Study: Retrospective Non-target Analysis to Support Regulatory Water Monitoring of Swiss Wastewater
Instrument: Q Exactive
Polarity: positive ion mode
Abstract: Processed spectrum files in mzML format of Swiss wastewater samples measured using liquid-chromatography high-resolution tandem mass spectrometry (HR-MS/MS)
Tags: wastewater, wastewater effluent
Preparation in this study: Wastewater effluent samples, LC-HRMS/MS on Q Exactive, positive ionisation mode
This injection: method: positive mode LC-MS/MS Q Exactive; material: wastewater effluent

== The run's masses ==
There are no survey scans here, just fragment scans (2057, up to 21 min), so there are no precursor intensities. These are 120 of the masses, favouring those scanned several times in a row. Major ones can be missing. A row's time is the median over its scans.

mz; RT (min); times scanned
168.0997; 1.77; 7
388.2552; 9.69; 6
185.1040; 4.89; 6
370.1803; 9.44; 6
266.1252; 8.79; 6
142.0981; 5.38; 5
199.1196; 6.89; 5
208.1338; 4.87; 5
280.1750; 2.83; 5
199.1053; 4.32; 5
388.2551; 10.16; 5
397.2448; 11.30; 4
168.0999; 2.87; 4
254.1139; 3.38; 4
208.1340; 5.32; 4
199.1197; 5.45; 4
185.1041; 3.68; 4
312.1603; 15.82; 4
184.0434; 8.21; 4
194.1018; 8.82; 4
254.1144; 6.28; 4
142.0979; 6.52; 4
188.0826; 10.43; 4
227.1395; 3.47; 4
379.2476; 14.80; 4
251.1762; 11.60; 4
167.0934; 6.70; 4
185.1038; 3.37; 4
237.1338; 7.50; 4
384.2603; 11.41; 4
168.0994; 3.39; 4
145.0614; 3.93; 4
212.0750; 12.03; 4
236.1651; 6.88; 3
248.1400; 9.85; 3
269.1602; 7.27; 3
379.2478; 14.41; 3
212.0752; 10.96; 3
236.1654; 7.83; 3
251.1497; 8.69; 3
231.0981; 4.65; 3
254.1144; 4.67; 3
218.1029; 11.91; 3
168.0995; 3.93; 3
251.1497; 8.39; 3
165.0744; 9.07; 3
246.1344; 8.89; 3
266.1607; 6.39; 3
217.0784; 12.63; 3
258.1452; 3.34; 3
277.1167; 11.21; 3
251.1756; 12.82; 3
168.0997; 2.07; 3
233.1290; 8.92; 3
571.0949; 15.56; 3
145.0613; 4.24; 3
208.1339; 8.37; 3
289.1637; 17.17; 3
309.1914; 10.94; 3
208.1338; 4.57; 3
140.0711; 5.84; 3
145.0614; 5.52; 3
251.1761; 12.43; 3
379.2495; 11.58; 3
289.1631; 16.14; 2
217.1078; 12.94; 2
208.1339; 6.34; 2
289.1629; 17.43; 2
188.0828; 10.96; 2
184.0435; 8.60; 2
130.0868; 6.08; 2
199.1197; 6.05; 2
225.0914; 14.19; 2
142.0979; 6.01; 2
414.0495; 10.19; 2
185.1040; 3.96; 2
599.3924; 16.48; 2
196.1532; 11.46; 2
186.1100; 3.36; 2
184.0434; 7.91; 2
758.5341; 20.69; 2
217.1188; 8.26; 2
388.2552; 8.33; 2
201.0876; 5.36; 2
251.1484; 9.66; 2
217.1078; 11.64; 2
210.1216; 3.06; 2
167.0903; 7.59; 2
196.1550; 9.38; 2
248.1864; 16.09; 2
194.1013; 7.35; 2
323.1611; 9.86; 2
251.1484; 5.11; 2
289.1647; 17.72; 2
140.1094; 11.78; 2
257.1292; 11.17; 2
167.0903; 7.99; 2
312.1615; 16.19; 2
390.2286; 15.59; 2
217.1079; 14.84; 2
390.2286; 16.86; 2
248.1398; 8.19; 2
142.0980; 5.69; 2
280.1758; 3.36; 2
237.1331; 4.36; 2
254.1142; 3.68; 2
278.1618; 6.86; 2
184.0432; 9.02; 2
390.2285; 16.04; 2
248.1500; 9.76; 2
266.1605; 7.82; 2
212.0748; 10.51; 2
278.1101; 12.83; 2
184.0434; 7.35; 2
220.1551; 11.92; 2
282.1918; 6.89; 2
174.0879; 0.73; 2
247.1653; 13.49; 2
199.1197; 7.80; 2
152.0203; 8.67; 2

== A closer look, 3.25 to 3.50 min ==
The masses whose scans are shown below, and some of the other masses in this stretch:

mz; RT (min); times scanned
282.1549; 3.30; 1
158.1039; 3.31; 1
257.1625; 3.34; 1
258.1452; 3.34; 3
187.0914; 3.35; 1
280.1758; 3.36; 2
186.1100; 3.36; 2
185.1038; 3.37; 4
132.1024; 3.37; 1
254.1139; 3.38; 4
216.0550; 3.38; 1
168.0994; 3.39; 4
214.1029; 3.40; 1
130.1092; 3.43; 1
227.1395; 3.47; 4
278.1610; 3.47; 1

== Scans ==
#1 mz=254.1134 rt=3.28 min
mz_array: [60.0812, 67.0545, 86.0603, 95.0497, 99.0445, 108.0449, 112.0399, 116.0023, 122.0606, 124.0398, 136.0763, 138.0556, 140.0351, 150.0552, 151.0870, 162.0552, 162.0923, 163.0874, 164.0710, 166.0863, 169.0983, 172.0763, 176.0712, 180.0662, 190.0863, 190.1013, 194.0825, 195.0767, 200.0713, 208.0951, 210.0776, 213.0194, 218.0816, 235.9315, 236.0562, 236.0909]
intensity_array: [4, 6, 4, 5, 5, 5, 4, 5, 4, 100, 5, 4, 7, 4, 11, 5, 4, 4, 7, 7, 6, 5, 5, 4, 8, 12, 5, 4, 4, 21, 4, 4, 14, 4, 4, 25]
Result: Low-mass fragments fit 151.0870 C8H11N2O+, 140.0351 C6H6NO3+, 124.0398 C6H6NO2+, 67.0545 C5H7+. Formula: undetermined. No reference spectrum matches.

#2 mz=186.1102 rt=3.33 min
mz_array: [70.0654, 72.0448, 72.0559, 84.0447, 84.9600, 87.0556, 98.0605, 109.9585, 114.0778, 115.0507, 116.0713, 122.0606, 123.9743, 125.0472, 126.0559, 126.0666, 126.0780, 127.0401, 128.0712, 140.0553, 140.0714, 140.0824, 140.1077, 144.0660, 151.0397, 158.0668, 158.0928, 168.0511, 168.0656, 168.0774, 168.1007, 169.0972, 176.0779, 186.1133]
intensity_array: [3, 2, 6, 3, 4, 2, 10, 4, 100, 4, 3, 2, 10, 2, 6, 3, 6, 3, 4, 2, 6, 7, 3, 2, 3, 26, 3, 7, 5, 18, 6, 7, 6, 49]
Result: Fragment formulas: 140.0714 C7H10NO2+, 126.0559 C6H8NO2+, 98.0605 C5H8NO+. C9H16NO3+; most likely C9H15NO3 as [M+H]+. No structure assigned.

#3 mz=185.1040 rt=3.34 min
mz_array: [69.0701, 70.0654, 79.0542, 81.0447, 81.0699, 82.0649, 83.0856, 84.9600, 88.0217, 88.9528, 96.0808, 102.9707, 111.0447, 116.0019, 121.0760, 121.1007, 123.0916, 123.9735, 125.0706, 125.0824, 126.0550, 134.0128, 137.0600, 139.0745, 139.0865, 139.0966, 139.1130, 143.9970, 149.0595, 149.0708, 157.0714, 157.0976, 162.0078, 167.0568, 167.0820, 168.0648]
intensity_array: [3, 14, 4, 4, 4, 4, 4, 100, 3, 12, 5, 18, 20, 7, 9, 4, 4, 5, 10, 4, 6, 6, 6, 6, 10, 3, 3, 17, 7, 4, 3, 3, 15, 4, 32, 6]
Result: Ion formula probably C7H13N4O2+. The call may need more than this one scan. Some main peaks are unassigned, so the spectrum may be mixed.

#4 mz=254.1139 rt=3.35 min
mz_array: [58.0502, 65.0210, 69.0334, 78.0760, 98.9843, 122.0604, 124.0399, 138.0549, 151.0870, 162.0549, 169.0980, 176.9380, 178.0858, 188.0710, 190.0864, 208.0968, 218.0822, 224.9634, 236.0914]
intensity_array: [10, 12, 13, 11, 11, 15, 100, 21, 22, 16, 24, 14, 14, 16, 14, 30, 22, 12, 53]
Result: Low-mass fragments fit 169.0980 C8H13N2O2+, 151.0870 C8H11N2O+, 124.0399 C6H6NO2+, 122.0604 C7H8NO+, 69.0334 C4H5O+. Formula: undetermined. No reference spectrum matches.

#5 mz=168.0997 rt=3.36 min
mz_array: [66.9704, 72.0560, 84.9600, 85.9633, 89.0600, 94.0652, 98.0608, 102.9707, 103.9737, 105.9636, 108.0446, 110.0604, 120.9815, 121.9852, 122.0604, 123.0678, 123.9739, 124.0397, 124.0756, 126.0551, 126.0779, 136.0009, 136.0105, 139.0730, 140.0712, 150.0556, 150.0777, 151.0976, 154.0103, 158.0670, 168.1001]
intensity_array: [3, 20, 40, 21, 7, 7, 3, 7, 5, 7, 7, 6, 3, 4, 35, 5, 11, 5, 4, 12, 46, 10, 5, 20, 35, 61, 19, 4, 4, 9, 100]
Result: Elutes with scan 2, and the two masses fit one molecule, C9H15NO3, as [M+H]+ there and [M+H-H2O]+ here. From this scan alone: The ion is C5H10N7+. This scan alone may not settle the call.

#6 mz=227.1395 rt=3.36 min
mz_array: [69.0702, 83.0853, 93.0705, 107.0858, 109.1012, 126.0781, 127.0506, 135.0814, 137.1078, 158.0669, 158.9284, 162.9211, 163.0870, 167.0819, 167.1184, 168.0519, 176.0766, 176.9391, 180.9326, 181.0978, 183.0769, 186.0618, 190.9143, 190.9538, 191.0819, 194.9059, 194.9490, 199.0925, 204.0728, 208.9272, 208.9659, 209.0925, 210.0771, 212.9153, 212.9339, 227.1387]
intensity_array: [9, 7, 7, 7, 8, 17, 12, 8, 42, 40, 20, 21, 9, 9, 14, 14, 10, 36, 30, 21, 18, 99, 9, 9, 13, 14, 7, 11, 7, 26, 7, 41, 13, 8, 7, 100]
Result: Neutral losses: C2H6O to 181.0978, C2H4O2 to 167.1184. Ion formula probably C11H19N2O3+. This ion alone may not settle the call.

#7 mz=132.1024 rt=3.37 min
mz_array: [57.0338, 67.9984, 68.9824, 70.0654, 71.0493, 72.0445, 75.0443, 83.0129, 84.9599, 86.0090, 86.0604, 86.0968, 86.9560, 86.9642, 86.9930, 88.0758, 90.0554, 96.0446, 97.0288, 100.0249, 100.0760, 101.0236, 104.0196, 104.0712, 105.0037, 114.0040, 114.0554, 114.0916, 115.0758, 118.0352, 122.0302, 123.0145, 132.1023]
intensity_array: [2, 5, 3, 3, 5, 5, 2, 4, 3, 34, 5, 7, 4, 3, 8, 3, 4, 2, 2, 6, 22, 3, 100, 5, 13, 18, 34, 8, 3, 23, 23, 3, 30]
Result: Neutral losses: CH4O to 100.0760. C6H14NO2+; most likely C6H13NO2 as [M+H]+. No structure assigned. Some main peaks are unassigned, so the spectrum may be mixed.

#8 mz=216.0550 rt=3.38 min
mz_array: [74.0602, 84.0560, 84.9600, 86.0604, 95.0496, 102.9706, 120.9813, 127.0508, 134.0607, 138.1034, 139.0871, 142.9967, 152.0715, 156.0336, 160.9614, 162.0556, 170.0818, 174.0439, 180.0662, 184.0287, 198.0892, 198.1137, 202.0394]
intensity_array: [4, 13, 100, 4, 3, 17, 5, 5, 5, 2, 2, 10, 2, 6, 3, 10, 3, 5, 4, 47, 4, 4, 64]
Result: Reads as calcium adduct ion (CaC7H14NO4+).

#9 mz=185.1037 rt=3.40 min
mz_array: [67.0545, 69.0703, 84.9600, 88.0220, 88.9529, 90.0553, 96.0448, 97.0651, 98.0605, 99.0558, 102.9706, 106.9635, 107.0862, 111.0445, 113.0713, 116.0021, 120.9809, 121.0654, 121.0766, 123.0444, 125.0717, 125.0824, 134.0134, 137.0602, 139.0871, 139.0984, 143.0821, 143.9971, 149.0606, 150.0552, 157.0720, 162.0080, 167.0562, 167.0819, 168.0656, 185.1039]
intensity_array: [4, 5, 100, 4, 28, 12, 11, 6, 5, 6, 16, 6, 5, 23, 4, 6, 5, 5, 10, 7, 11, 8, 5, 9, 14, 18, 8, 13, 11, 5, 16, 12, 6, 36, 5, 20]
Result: Neutral losses: C2H4 to 157.0720, CH2O2 to 139.0984. Ion formula probably C7H13N4O2+. The call may need more than this one scan.

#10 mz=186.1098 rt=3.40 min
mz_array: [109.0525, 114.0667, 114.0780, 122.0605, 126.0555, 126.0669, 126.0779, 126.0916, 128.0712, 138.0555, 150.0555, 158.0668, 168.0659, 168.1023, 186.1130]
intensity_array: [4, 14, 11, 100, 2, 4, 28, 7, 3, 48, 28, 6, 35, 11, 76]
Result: Low-mass fragments fit 114.0667 C4H8N3O+. Formula: undetermined. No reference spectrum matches.

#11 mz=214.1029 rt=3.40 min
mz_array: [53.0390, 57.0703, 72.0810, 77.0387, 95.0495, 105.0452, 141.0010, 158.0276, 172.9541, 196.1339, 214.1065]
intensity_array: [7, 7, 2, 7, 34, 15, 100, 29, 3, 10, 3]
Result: Low-mass fragments fit 95.0495 C6H7O+, 77.0387 C6H5+, 57.0703 C4H9+, 53.0390 C4H5+. Formula: undetermined. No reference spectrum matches.

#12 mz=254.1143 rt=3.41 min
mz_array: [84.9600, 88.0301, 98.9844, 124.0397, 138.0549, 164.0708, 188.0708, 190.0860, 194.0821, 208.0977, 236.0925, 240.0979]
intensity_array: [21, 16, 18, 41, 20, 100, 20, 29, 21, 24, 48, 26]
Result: Low-mass fragments fit 138.0549 C7H8NO2+, 124.0397 C6H6NO2+. Formula: undetermined. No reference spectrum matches.

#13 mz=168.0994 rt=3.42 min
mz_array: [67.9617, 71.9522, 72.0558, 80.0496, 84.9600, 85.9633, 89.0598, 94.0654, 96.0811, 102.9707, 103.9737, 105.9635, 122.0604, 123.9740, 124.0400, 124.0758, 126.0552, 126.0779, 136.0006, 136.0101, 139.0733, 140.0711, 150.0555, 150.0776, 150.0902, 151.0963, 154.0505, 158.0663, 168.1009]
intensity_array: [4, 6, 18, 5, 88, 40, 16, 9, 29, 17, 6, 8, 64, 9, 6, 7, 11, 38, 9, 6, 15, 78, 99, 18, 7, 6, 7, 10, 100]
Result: Elutes with scan 2, and together they fit one molecule, C9H15NO3, as [M+H]+ there and [M+H-H2O]+ here. Going by this scan only: The ion is C5H10N7+. This scan alone may not settle the call.

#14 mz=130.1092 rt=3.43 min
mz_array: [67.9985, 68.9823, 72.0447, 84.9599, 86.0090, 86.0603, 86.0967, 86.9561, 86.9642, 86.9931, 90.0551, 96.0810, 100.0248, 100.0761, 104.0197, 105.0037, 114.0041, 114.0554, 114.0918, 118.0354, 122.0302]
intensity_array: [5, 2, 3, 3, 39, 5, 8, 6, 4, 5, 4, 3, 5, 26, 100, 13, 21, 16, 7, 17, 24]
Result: Ion formula probably C4H12N5+. The call may need more than this one scan. Some main peaks are unassigned, so the spectrum may be mixed.

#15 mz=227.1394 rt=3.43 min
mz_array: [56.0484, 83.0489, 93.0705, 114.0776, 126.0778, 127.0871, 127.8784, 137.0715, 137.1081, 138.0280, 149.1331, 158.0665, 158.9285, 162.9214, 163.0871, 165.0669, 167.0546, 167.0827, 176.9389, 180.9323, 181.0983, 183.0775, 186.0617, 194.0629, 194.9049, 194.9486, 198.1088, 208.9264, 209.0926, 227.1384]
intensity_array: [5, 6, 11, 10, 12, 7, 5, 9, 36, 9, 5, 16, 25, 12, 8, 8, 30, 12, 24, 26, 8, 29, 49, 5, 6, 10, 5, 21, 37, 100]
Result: Neutral losses: C2H6O to 181.0983. Ion formula probably C11H19N2O3+. This ion alone may not settle the call.

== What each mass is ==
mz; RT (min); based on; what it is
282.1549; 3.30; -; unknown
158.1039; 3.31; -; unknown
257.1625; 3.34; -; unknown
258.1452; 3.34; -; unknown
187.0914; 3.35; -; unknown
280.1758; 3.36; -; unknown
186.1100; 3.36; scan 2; probably C9H15NO3 [M+H]+
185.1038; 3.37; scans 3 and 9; tentatively C7H13N4O2+ (the spectrum may be mixed)
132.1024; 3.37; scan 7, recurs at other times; probably C6H13NO2 [M+H]+ (the spectrum may be mixed) (perhaps background, or a peak's tail)
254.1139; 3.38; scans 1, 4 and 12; unknown
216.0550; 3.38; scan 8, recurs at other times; probably a calcium adduct ion (perhaps background, or a peak's tail)
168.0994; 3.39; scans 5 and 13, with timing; probably C5H10N7+, though it may just be [M+H-H2O]+ of the molecule that gives 186.1100 (C9H15NO3)
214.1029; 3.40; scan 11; unknown
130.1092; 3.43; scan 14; tentatively C4H12N5+ (the spectrum may be mixed)
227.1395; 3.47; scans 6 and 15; tentatively C11H19N2O3+
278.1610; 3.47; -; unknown